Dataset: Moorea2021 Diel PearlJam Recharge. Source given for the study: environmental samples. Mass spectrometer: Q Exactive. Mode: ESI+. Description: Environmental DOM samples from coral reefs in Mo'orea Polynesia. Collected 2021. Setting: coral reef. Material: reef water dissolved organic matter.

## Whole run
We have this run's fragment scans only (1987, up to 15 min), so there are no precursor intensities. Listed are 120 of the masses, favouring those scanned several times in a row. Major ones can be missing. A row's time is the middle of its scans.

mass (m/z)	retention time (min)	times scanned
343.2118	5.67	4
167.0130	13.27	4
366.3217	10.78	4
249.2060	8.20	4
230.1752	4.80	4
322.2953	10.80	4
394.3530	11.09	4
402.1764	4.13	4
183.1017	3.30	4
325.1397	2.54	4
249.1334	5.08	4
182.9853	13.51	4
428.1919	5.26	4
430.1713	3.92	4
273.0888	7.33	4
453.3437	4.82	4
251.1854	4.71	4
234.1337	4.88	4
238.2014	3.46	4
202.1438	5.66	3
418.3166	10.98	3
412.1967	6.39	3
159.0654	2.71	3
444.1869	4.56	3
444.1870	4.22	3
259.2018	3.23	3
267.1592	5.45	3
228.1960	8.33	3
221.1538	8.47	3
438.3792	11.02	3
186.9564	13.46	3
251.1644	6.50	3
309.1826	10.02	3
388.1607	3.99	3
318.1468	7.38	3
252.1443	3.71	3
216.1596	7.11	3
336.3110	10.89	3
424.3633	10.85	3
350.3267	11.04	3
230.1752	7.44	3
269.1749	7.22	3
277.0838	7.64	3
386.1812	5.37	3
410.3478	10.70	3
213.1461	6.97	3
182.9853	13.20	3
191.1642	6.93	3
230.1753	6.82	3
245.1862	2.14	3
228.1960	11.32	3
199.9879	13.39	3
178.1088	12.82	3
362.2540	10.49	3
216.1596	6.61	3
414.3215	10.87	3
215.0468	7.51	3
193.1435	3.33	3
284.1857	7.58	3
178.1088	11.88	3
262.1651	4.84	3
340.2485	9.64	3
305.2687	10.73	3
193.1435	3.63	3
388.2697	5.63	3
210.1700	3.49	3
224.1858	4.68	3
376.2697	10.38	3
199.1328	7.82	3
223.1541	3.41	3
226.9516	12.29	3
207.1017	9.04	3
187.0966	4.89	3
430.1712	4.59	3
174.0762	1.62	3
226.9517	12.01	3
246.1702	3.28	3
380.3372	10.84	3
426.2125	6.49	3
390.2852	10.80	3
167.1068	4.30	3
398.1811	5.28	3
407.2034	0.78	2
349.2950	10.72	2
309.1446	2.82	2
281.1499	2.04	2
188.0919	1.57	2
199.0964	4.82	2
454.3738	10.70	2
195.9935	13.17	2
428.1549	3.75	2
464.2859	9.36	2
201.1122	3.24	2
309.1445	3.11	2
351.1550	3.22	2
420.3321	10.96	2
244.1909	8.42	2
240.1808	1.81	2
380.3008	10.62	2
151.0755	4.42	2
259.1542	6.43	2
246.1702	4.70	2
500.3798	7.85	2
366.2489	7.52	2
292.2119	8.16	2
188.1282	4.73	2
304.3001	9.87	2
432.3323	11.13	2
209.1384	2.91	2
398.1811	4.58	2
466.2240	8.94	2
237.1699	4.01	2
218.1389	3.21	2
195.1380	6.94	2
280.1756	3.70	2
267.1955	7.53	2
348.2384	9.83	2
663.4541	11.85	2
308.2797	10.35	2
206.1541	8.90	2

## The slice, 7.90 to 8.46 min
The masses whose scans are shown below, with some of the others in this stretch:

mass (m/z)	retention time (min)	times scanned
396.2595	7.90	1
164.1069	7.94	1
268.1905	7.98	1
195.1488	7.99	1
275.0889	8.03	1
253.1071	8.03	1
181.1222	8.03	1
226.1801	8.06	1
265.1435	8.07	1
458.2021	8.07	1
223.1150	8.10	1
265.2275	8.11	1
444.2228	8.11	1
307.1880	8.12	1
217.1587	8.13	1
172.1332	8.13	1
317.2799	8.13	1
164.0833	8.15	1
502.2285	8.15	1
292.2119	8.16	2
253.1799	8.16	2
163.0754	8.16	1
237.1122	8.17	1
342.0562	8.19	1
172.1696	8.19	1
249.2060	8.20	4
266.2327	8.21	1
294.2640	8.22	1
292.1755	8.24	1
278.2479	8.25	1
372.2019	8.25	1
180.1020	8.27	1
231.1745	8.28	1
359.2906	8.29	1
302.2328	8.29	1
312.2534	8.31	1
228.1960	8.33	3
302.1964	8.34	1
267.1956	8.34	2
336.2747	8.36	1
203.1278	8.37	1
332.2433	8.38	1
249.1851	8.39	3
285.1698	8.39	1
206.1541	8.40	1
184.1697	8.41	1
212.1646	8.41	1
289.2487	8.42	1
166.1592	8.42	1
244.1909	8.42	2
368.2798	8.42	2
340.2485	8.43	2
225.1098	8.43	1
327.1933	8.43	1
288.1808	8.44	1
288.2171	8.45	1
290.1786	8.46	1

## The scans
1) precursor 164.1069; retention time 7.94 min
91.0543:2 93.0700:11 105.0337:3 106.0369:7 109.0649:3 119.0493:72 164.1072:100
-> Composition C10H14NO+; not identified further. Class: Benzene and substituted derivatives.
Peaks: m/z 164.1072 C10H14NO+ (precursor); m/z 119.0493 C8H7O+ (C2H7N lost); m/z 105.0337 C7H5O+ (C3H9N lost); m/z 93.0700 C7H9+ (C3H5NO lost)

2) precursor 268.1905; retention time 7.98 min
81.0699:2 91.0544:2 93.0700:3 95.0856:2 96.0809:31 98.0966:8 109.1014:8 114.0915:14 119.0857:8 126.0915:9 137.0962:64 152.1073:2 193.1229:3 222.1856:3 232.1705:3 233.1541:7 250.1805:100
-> Composition C15H26NO3+; not identified further.
Possible structures for C15H25NO3 [M+H]+ (probability): 2-[1-[(2-oxoazepan-1-yl)methyl]cyclohexyl]acetic acid, O=C(O)CC1(CN2CCCCCC2=O)CCCCC1 (0.28); none of these (0.72)
Peaks: m/z 250.1805 C15H24NO2+ (H2O lost); m/z 233.1541 C15H21O2+ (H2O + NH3 lost); m/z 137.0962 C9H13O+; m/z 126.0915 C7H12NO+; m/z 119.0857 C9H11+; m/z 114.0915 C6H12NO+; m/z 109.1014 C8H13+; m/z 98.0966 C6H12N+; m/z 96.0809 C6H10N+

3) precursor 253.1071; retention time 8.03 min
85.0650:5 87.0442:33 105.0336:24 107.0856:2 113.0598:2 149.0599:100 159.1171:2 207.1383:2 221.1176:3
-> C13H17O5+; most likely C13H16O5 as [M+H]+. No structure assigned. Class: Benzene and substituted derivatives.
Possible structures for C13H16O5 [M+H]+ (probability): 2-(2-acetyloxyethoxy)ethyl benzoate, CC(=O)OCCOCCOC(=O)c1ccccc1 (in silico) (0.17); 2-hydroxyethyl 2-(2-phenyl-1,3-dioxolan-2-yl)acetate, O=C(CC1(c2ccccc2)OCCO1)OCCO (0.05); none of these (0.78)
Peaks: m/z 149.0599 C9H9O2+; m/z 105.0336 C7H5O+; m/z 87.0442 C4H7O2+; m/z 85.0650 C5H9O+

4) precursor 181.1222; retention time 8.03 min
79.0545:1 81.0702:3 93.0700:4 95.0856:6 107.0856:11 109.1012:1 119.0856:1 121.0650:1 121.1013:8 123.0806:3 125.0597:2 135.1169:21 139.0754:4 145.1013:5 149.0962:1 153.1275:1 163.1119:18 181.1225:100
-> [M+H]+ of Dihydroactinidiolide (C11H16O2); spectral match. CC1(C)CCCC2(C)OC(=O)C=C12. (Organoheterocyclic compounds / Benzofurans).
Peaks: m/z 181.1225 C11H17O2+ (precursor); m/z 163.1119 C11H15O+ (H2O lost); m/z 153.1275 C10H17O+ (CO lost); m/z 145.1013 C11H13+ (2 H2O lost); m/z 139.0754 C8H11O2+ (C3H6 lost); m/z 135.1169 C10H15+ (CH2O2 lost); m/z 125.0597 C7H9O2+ (C4H8 lost); m/z 123.0806 C8H11O+ (C3H6O lost); m/z 121.1013 C9H13+ (C2H4O2 lost); m/z 121.0650 C8H9O+ (C3H8O lost); m/z 119.0856 C9H11+ (C2H6O2 lost); m/z 109.1012 C8H13+ (C3H4O2 lost); m/z 107.0856 C8H11+ (C3H6O2 lost); m/z 95.0856 C7H11+ (C4H6O2 lost); m/z 93.0700 C7H9+ (C4H8O2 lost); m/z 81.0702 C6H9+; m/z 79.0545 C6H7+

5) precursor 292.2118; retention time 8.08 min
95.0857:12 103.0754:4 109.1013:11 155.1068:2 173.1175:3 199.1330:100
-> Composition C14H30NO5+; not identified further.
Peaks: m/z 199.1330 C11H19O3+; m/z 109.1013 C8H13+; m/z 95.0857 C7H11+

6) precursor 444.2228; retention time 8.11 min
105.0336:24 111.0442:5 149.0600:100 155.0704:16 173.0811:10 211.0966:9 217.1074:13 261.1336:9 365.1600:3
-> C21H34NO9+; most likely C21H30O9 as [M+NH4]+. No structure assigned. Class: Benzene and substituted derivatives.
Possible structures for C21H30O9 [M+NH4]+ (probability): O=C(CCCCC(=O)OCCOCCOC(=O)c1ccccc1)OCCOCCO (in silico) (0.13); O=C(O)CCCCC(=O)OCCOCCOCCOCCOC(=O)c1ccccc1 (0.08); none of these (0.79)
Peaks: m/z 261.1336 C12H21O6+; m/z 217.1074 C10H17O5+; m/z 211.0966 C11H15O4+; m/z 173.0811 C8H13O4+; m/z 155.0704 C8H11O3+; m/z 149.0600 C9H9O2+; m/z 111.0442 C6H7O2+; m/z 105.0336 C7H5O+

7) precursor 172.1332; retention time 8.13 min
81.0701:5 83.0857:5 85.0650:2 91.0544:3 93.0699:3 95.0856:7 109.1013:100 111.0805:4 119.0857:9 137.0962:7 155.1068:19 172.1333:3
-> Composition C9H18NO2+; not identified further.
Peaks: m/z 172.1333 C9H18NO2+ (precursor); m/z 155.1068 C9H15O2+ (NH3 lost); m/z 137.0962 C9H13O+ (H2O + NH3 lost); m/z 119.0857 C9H11+ (2 H2O + NH3 lost); m/z 111.0805 C7H11O+ (C2H7NO lost); m/z 109.1013 C8H13+ (CH5NO2 lost); m/z 95.0856 C7H11+ (C2H7NO2 lost); m/z 83.0857 C6H11+ (C3H7NO2 lost); m/z 81.0701 C6H9+ (C3H9NO2 lost)

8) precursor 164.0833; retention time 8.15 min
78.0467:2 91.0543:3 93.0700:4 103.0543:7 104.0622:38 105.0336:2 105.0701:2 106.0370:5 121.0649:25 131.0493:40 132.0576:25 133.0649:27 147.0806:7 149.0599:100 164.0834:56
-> The ion is best explained as C10H12O2+.
Peaks: m/z 164.0834 C10H12O2+ (precursor); m/z 149.0599 C9H9O2+ (CH3 lost); m/z 147.0806 C10H11O+ (HO lost); m/z 133.0649 C9H9O+ (CH3O lost); m/z 132.0576 C9H8O+•; m/z 131.0493 C9H7O+; m/z 121.0649 C8H9O+ (C2H3O lost); m/z 104.0622 C8H8+•; m/z 103.0543 C8H7+ (C2H5O2 lost); m/z 93.0700 C7H9+ (C3H3O2 lost)

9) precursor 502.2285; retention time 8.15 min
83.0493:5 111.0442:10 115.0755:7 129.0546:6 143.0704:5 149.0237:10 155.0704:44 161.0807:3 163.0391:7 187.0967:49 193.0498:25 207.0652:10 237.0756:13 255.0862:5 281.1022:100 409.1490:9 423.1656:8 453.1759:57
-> C23H36NO11+; most likely C23H32O11 as [M+NH4]+. No structure assigned.
Peaks: m/z 453.1759 C22H29O10+; m/z 423.1656 C21H27O9+; m/z 409.1490 C20H25O9+; m/z 281.1022 C14H17O6+; m/z 255.0862 C12H15O6+; m/z 237.0756 C12H13O5+; m/z 207.0652 C11H11O4+; m/z 193.0498 C10H9O4+; m/z 187.0967 C9H15O4+; m/z 163.0391 C9H7O3+; m/z 155.0704 C8H11O3+; m/z 149.0237 C8H5O3+; m/z 143.0704 C7H11O3+; m/z 129.0546 C6H9O3+; m/z 115.0755 C6H11O2+; m/z 111.0442 C6H7O2+; m/z 83.0493 C5H7O+

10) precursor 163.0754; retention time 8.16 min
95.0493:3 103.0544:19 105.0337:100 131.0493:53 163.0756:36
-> Composition C10H11O2+; not identified further.
Peaks: m/z 163.0756 C10H11O2+ (precursor); m/z 131.0493 C9H7O+ (CH4O lost); m/z 105.0337 C7H5O+ (C3H6O lost); m/z 103.0544 C8H7+ (C2H4O2 lost)

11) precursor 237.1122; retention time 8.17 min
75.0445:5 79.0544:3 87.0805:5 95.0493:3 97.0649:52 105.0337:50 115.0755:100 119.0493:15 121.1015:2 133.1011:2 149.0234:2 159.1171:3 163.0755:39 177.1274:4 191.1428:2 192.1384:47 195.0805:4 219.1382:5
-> C13H17O4+; most likely C13H16O4 as [M+H]+. No structure assigned. Class: Benzene and substituted derivatives.
Peaks: m/z 163.0755 C10H11O2+ (C3H6O2 lost); m/z 119.0493 C8H7O+; m/z 115.0755 C6H11O2+; m/z 105.0337 C7H5O+; m/z 97.0649 C6H9O+; m/z 87.0805 C5H11O+; m/z 75.0445 C3H7O2+

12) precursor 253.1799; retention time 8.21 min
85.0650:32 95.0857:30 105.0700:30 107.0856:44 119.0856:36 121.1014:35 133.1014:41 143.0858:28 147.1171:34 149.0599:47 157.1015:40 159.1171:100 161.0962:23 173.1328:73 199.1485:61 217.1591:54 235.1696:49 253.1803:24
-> C15H25O3+; most likely C15H24O3 as [M+H]+. No structure assigned.
Peaks: m/z 253.1803 C15H25O3+ (precursor); m/z 235.1696 C15H23O2+ (H2O lost); m/z 217.1591 C15H21O+ (2 H2O lost); m/z 199.1485 C15H19+ (3 H2O lost); m/z 173.1328 C13H17+; m/z 159.1171 C12H15+; m/z 157.1015 C12H13+; m/z 147.1171 C11H15+; m/z 133.1014 C10H13+; m/z 121.1014 C9H13+; m/z 119.0856 C9H11+; m/z 107.0856 C8H11+; m/z 105.0700 C8H9+; m/z 95.0857 C7H11+; m/z 85.0650 C5H9O+

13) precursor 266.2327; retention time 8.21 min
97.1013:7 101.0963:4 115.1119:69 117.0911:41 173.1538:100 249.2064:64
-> Likely Tri(propylene glycol) butyl ether, CCCCOCC(C)OCC(C)OCC(C)O (C13H28O4, [M+NH4]+). Class: Organooxygen compounds.
Possible structures for C13H28O4 [M+NH4]+ (probability): Tri(propylene glycol) butyl ether, CCCCOCC(C)OCC(C)OCC(C)O (0.71); 3-[3-(3-butoxypropoxy)propoxy]propan-1-ol, CCCCOCCCOCCCOCCCO (0.08); none of these (0.21)
Peaks: m/z 249.2064 C13H29O4+ (NH3 lost); m/z 173.1538 C10H21O2+; m/z 117.0911 C6H13O2+; m/z 115.1119 C7H15O+; m/z 101.0963 C6H13O+; m/z 97.1013 C7H13+

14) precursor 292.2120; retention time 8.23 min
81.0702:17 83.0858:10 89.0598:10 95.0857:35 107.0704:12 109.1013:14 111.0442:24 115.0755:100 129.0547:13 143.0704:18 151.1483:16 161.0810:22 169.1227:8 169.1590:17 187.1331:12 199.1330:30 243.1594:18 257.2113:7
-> Composition C14H30NO5+; not identified further.
Peaks: m/z 243.1594 C13H23O4+; m/z 199.1330 C11H19O3+; m/z 187.1331 C10H19O3+; m/z 169.1590 C11H21O+; m/z 161.0810 C7H13O4+; m/z 151.1483 C11H19+; m/z 143.0704 C7H11O3+; m/z 129.0547 C6H9O3+; m/z 115.0755 C6H11O2+; m/z 111.0442 C6H7O2+; m/z 109.1013 C8H13+; m/z 107.0704 C4H11O3+; m/z 95.0857 C7H11+; m/z 89.0598 C4H9O2+; m/z 83.0858 C6H11+; m/z 81.0702 C6H9+

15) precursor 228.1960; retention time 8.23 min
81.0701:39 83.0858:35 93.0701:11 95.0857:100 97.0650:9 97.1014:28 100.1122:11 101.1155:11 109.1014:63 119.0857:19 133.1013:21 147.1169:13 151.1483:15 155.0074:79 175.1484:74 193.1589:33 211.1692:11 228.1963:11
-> C13H26NO2+; most likely C13H25NO2 as [M+H]+. No structure assigned.
Possible structures for C13H25NO2 [M+H]+ (probability): 13-aminotridec-8-enoic acid, NCCCCC=CCCCCCCC(=O)O (0.39); none of these (0.61)
Peaks: m/z 228.1963 C13H26NO2+ (precursor); m/z 211.1692 C13H23O2+ (NH3 lost); m/z 193.1589 C13H21O+ (H2O + NH3 lost); m/z 175.1484 C13H19+ (2 H2O + NH3 lost); m/z 151.1483 C11H19+ (C2H7NO2 lost); m/z 147.1169 C11H15+; m/z 133.1013 C10H13+; m/z 119.0857 C9H11+; m/z 109.1014 C8H13+; m/z 100.1122 C6H14N+; m/z 97.1014 C7H13+; m/z 97.0650 C6H9O+; m/z 95.0857 C7H11+; m/z 93.0701 C7H9+; m/z 83.0858 C6H11+; m/z 81.0701 C6H9+

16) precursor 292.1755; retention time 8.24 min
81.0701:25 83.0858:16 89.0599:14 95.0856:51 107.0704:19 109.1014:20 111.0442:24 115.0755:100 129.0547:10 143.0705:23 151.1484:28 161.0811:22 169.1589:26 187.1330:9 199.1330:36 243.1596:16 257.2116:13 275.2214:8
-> C13H26NO6+; most likely C13H22O6 as [M+NH4]+. No structure assigned.
Peaks: m/z 199.1330 C11H19O3+ (C2H7NO3 lost); m/z 187.1330 C10H19O3+; m/z 169.1589 C11H21O+; m/z 161.0811 C7H13O4+; m/z 151.1484 C11H19+; m/z 143.0705 C7H11O3+; m/z 129.0547 C6H9O3+; m/z 115.0755 C6H11O2+; m/z 111.0442 C6H7O2+; m/z 109.1014 C8H13+; m/z 107.0704 C4H11O3+; m/z 95.0856 C7H11+; m/z 89.0599 C4H9O2+; m/z 83.0858 C6H11+; m/z 81.0701 C6H9+

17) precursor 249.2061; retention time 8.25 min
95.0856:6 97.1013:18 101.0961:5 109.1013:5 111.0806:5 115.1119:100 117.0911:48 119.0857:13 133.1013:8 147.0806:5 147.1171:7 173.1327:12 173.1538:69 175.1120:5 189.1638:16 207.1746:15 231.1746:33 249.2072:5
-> Appears at about the same time as scan 13, and together they fit one molecule, C13H28O4, as [M+NH4]+ there and [M+H]+ here. The ion is then C13H29O4+.
Peaks: m/z 249.2072 C13H29O4+ (precursor); m/z 173.1538 C10H21O2+ (C3H8O2 lost); m/z 147.1171 C11H15+; m/z 133.1013 C10H13+; m/z 119.0857 C9H11+; m/z 117.0911 C6H13O2+; m/z 115.1119 C7H15O+; m/z 111.0806 C7H11O+; m/z 109.1013 C8H13+; m/z 101.0961 C6H13O+; m/z 97.1013 C7H13+; m/z 95.0856 C7H11+

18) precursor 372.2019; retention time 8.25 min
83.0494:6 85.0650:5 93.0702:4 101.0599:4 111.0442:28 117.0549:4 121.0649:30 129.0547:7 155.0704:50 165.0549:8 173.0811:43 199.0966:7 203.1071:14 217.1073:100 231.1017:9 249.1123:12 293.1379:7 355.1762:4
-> C18H30NO7+; most likely C18H26O7 as [M+NH4]+. No structure assigned. Class: Phenol ethers.
Possible structures for C18H26O7 [M+NH4]+ (probability): O=C(CCCCC(=O)OCCOc1ccccc1)OCCOCCO (in silico) (0.17); none of these (0.83)
Peaks: m/z 293.1379 C16H21O5+; m/z 217.1073 C10H17O5+; m/z 203.1071 C13H15O2+; m/z 199.0966 C10H15O4+; m/z 173.0811 C8H13O4+; m/z 165.0549 C9H9O3+; m/z 155.0704 C8H11O3+; m/z 129.0547 C6H9O3+; m/z 121.0649 C8H9O+; m/z 117.0549 C5H9O3+; m/z 111.0442 C6H7O2+; m/z 93.0702 C7H9+; m/z 85.0650 C5H9O+; m/z 83.0494 C5H7O+

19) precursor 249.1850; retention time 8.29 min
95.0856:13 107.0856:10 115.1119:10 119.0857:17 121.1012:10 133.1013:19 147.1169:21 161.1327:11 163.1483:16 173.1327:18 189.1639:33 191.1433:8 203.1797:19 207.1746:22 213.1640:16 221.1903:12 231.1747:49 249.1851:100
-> Composition C16H25O2+; not identified further.
Peaks: m/z 249.1851 C16H25O2+ (precursor); m/z 231.1747 C16H23O+ (H2O lost); m/z 221.1903 C15H25O+ (CO lost); m/z 213.1640 C16H21+ (2 H2O lost); m/z 207.1746 C14H23O+ (C2H2O lost); m/z 203.1797 C15H23+ (CH2O2 lost); m/z 191.1433 C13H19O+ (C3H6O lost); m/z 189.1639 C14H21+ (C2H4O2 lost); m/z 173.1327 C13H17+ (C3H8O2 lost); m/z 163.1483 C12H19+ (C4H6O2 lost); m/z 161.1327 C12H17+ (C4H8O2 lost); m/z 147.1169 C11H15+; m/z 133.1013 C10H13+; m/z 121.1012 C9H13+; m/z 119.0857 C9H11+; m/z 115.1119 C7H15O+; m/z 107.0856 C8H11+; m/z 95.0856 C7H11+

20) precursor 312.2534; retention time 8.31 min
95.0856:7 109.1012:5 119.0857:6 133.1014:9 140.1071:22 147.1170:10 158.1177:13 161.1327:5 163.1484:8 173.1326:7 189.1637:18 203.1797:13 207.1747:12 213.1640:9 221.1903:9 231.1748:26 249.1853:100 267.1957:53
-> Composition C18H34NO3+; not identified further.
Peaks: m/z 267.1957 C16H27O3+ (C2H7N lost); m/z 249.1853 C16H25O2+; m/z 231.1748 C16H23O+; m/z 221.1903 C15H25O+ (C3H9NO2 lost); m/z 213.1640 C16H21+; m/z 207.1747 C14H23O+; m/z 203.1797 C15H23+; m/z 163.1484 C12H19+; m/z 161.1327 C12H17+; m/z 158.1177 C8H16NO2+; m/z 147.1170 C11H15+; m/z 133.1014 C10H13+; m/z 119.0857 C9H11+; m/z 109.1012 C8H13+; m/z 95.0856 C7H11+

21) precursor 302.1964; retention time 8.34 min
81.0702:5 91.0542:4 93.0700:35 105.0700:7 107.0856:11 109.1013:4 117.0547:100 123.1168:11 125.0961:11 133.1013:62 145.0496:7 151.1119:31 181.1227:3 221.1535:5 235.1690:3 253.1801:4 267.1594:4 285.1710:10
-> Composition C15H28NO5+; not identified further.
Peaks: m/z 285.1710 C15H25O5+ (NH3 lost); m/z 221.1535 C14H21O2+; m/z 151.1119 C10H15O+; m/z 145.0496 C6H9O4+; m/z 133.1013 C10H13+; m/z 125.0961 C8H13O+; m/z 123.1168 C9H15+; m/z 117.0547 C5H9O3+; m/z 107.0856 C8H11+; m/z 105.0700 C8H9+; m/z 93.0700 C7H9+; m/z 81.0702 C6H9+

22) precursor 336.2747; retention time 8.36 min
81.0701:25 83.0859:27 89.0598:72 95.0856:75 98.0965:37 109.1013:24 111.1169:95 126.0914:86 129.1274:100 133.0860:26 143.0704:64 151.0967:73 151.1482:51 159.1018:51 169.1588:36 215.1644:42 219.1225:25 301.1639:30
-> Tentative composition C17H38NO5+. This spectrum alone may not be enough to confirm it.
Peaks: m/z 169.1588 C11H21O+; m/z 159.1018 C8H15O3+; m/z 151.1482 C11H19+; m/z 151.0967 C6H15O4+; m/z 143.0704 C7H11O3+; m/z 129.1274 C8H17O+; m/z 111.1169 C8H15+; m/z 109.1013 C8H13+; m/z 95.0856 C7H11+; m/z 83.0859 C6H11+; m/z 81.0701 C6H9+

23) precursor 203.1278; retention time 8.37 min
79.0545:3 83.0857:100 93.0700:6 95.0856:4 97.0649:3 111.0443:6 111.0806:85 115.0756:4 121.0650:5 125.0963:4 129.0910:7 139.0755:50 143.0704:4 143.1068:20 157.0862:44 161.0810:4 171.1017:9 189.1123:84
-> C10H19O4+; most likely C10H18O4 as [M+H]+. No structure assigned.
Possible structures for C10H18O4 [M+H]+ (probability): 8-ethoxy-8-oxooctanoic acid, CCOC(=O)CCCCCCC(=O)O (0.18); Dimethyl suberate, COC(=O)CCCCCCC(=O)OC (0.13); Sebacic acid, O=C(O)CCCCCCCCC(=O)O (0.09); COC(=O)CCCCCCCC(=O)O (0.08); none of these (0.52)
Peaks: m/z 189.1123 C9H17O4+ (CH2 lost); m/z 171.1017 C9H15O3+ (CH4O lost); m/z 157.0862 C8H13O3+ (C2H6O lost); m/z 143.1068 C8H15O2+ (C2H4O2 lost); m/z 143.0704 C7H11O3+ (C3H8O lost); m/z 139.0755 C8H11O2+; m/z 129.0910 C7H13O2+ (C3H6O2 lost); m/z 125.0963 C8H13O+ (C2H6O3 lost); m/z 121.0650 C8H9O+; m/z 115.0756 C6H11O2+ (C4H8O2 lost); m/z 111.0806 C7H11O+ (C3H8O3 lost); m/z 111.0443 C6H7O2+; m/z 93.0700 C7H9+; m/z 83.0857 C6H11+

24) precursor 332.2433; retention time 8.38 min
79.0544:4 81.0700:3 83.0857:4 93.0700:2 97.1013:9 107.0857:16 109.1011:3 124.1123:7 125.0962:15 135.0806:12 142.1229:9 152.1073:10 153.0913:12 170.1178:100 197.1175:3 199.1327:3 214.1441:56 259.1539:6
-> Composition C17H34NO5+; not identified further.
Peaks: m/z 259.1539 C13H23O5+ (C4H11N lost); m/z 214.1441 C11H20NO3+; m/z 170.1178 C9H16NO2+; m/z 153.0913 C9H13O2+; m/z 152.1073 C9H14NO+; m/z 142.1229 C8H16NO+; m/z 135.0806 C9H11O+; m/z 125.0962 C8H13O+; m/z 124.1123 C8H14N+; m/z 107.0857 C8H11+; m/z 97.1013 C7H13+

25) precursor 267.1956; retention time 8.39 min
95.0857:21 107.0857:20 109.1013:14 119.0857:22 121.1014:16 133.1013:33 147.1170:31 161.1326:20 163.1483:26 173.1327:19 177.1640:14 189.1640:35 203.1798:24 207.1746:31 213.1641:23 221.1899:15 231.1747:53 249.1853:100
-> Level 3: related to the [M+H-H2O]+ ion of 12,15-dihydroxy-7-methyl-8-oxabicyclo[11.3.0]hexadeca-2,10-dien-9-one, CC1CCCC=CC2CC(O)CC2C(O)C=CC(=O)O1, with +H4 (+4.0313 Da). Ion formula C16H27O3+. The scaffold is a hypothesis.
Peaks: m/z 249.1853 C16H25O2+ (H2O lost); m/z 231.1747 C16H23O+ (2 H2O lost); m/z 221.1899 C15H25O+ (CH2O2 lost); m/z 213.1641 C16H21+ (3 H2O lost); m/z 207.1746 C14H23O+ (C2H4O2 lost); m/z 203.1798 C15H23+ (CH2O2 + H2O lost); m/z 189.1640 C14H21+ (C2H6O3 lost); m/z 177.1640 C13H21+ (C3H6O3 lost); m/z 173.1327 C13H17+; m/z 163.1483 C12H19+; m/z 161.1326 C12H17+; m/z 147.1170 C11H15+; m/z 133.1013 C10H13+; m/z 121.1014 C9H13+; m/z 119.0857 C9H11+; m/z 109.1013 C8H13+; m/z 107.0857 C8H11+; m/z 95.0857 C7H11+

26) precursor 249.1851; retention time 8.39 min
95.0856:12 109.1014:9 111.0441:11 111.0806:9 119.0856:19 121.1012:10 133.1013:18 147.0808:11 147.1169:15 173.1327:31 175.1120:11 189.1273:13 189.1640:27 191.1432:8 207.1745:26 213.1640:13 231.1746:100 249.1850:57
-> Composition C16H25O2+; not identified further.
Peaks: m/z 249.1850 C16H25O2+ (precursor); m/z 231.1746 C16H23O+ (H2O lost); m/z 213.1640 C16H21+ (2 H2O lost); m/z 207.1745 C14H23O+ (C2H2O lost); m/z 191.1432 C13H19O+ (C3H6O lost); m/z 189.1640 C14H21+ (C2H4O2 lost); m/z 189.1273 C13H17O+ (C3H8O lost); m/z 175.1120 C12H15O+ (C4H10O lost); m/z 173.1327 C13H17+ (C3H8O2 lost); m/z 147.1169 C11H15+; m/z 147.0808 C10H11O+; m/z 133.1013 C10H13+; m/z 121.1012 C9H13+; m/z 119.0856 C9H11+; m/z 111.0806 C7H11O+; m/z 111.0441 C6H7O2+; m/z 109.1014 C8H13+; m/z 95.0856 C7H11+

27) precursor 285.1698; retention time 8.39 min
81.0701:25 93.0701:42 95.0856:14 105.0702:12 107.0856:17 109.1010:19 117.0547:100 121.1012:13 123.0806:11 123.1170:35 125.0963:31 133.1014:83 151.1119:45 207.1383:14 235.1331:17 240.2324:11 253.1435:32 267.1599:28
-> Composition C15H25O5+; not identified further.
Peaks: m/z 267.1599 C15H23O4+ (H2O lost); m/z 253.1435 C14H21O4+ (CH4O lost); m/z 235.1331 C14H19O3+; m/z 207.1383 C13H19O2+ (C2H6O3 lost); m/z 151.1119 C10H15O+; m/z 133.1014 C10H13+; m/z 125.0963 C8H13O+; m/z 123.1170 C9H15+; m/z 123.0806 C8H11O+; m/z 121.1012 C9H13+; m/z 117.0547 C5H9O3+; m/z 109.1010 C8H13+; m/z 107.0856 C8H11+; m/z 105.0702 C8H9+; m/z 95.0856 C7H11+; m/z 93.0701 C7H9+; m/z 81.0701 C6H9+

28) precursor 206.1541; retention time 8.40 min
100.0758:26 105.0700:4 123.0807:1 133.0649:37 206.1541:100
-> C13H20NO+; most likely C13H19NO as [M+H]+. No structure assigned. Class: Benzene and substituted derivatives.
Peaks: m/z 206.1541 C13H20NO+ (precursor); m/z 133.0649 C9H9O+ (C4H11N lost); m/z 105.0700 C8H9+; m/z 100.0758 C5H10NO+

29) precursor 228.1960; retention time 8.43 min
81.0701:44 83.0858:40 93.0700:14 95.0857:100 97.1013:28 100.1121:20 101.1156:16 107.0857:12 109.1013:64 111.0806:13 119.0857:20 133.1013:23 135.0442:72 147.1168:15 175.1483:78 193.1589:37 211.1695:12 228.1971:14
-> C13H26NO2+; most likely C13H25NO2 as [M+H]+. No structure assigned. Class: Fatty Acyls.
Possible structures for C13H25NO2 [M+H]+ (probability): 13-aminotridec-8-enoic acid, NCCCCC=CCCCCCCC(=O)O (0.39); none of these (0.61)
Peaks: m/z 228.1971 C13H26NO2+ (precursor); m/z 211.1695 C13H23O2+ (NH3 lost); m/z 193.1589 C13H21O+ (H2O + NH3 lost); m/z 175.1483 C13H19+ (2 H2O + NH3 lost); m/z 147.1168 C11H15+; m/z 133.1013 C10H13+; m/z 119.0857 C9H11+; m/z 111.0806 C7H11O+; m/z 109.1013 C8H13+; m/z 107.0857 C8H11+; m/z 100.1121 C6H14N+; m/z 97.1013 C7H13+; m/z 95.0857 C7H11+; m/z 93.0700 C7H9+; m/z 83.0858 C6H11+; m/z 81.0701 C6H9+

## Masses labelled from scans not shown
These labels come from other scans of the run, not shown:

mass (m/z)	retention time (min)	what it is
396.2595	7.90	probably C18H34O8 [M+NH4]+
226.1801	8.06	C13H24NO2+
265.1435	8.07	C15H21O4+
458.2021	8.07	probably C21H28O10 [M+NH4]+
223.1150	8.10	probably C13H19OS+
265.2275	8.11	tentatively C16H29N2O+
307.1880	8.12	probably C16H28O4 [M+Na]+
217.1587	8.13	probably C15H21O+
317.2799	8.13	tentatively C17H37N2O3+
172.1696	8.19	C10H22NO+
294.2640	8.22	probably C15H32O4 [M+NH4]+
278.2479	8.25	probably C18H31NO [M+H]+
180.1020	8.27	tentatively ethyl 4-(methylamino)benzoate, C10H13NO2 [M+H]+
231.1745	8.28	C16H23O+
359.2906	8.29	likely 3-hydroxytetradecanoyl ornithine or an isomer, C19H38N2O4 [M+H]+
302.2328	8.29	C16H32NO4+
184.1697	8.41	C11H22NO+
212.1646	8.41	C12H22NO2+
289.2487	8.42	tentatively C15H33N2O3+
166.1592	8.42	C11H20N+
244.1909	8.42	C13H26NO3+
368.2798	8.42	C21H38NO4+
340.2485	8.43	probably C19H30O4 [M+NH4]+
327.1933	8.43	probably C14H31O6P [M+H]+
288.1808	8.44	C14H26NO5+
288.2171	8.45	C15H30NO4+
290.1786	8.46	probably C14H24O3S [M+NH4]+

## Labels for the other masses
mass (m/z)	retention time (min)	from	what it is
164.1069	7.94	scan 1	C10H14NO+
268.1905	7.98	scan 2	C15H26NO3+
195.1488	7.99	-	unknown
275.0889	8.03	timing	probably [M+Na]+ of the molecule that gives 253.1071 (C13H16O5)
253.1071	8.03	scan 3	probably C13H16O5 [M+H]+
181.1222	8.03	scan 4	putatively Dihydroactinidiolide, C11H16O2 [M+H]+
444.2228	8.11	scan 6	probably C21H30O9 [M+NH4]+
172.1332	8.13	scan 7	C9H18NO2+
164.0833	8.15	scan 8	C10H12O2+
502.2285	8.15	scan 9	probably C23H32O11 [M+NH4]+
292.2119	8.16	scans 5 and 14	C14H30NO5+
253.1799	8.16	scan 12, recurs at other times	probably C15H24O3 [M+H]+ (perhaps background, or a peak's tail)
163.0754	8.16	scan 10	C10H11O2+
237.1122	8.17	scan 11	probably C13H16O4 [M+H]+
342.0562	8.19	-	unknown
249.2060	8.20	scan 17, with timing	probably [M+H]+ of the molecule that gives 266.2327 (likely Tri(propylene glycol) butyl ether), usually a lab contaminant
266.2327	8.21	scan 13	likely Tri(propylene glycol) butyl ether, C13H28O4 [M+NH4]+, usually a lab contaminant
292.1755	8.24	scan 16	probably C13H22O6 [M+NH4]+
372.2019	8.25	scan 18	probably C18H26O7 [M+NH4]+
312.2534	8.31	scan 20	C18H34NO3+
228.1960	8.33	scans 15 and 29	probably C13H25NO2 [M+H]+
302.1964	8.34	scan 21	C15H28NO5+
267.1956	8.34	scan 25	C16H27O3+
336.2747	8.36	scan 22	tentatively C17H38NO5+
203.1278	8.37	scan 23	probably C10H18O4 [M+H]+
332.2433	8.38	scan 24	C17H34NO5+
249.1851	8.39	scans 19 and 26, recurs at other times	C16H25O2+ (perhaps background, or a peak's tail)
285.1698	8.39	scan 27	C15H25O5+
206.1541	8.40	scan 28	probably C13H19NO [M+H]+
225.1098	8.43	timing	probably [M+Na]+ of the molecule that gives 203.1278 (C10H18O4)

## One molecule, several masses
- At 8.03 min, 2 masses probably come from one molecule, C13H16O5: 253.1071 [M+H]+ and 275.0889 [M+Na]+.
- At 8.21 min, 2 masses probably come from one molecule, likely Tri(propylene glycol) butyl ether (C13H28O4), usually a lab contaminant: 266.2327 [M+NH4]+ and 249.2060 [M+H]+.
- At 8.37 min, 2 masses probably come from one molecule, C10H18O4: 203.1278 [M+H]+ and 225.1098 [M+Na]+.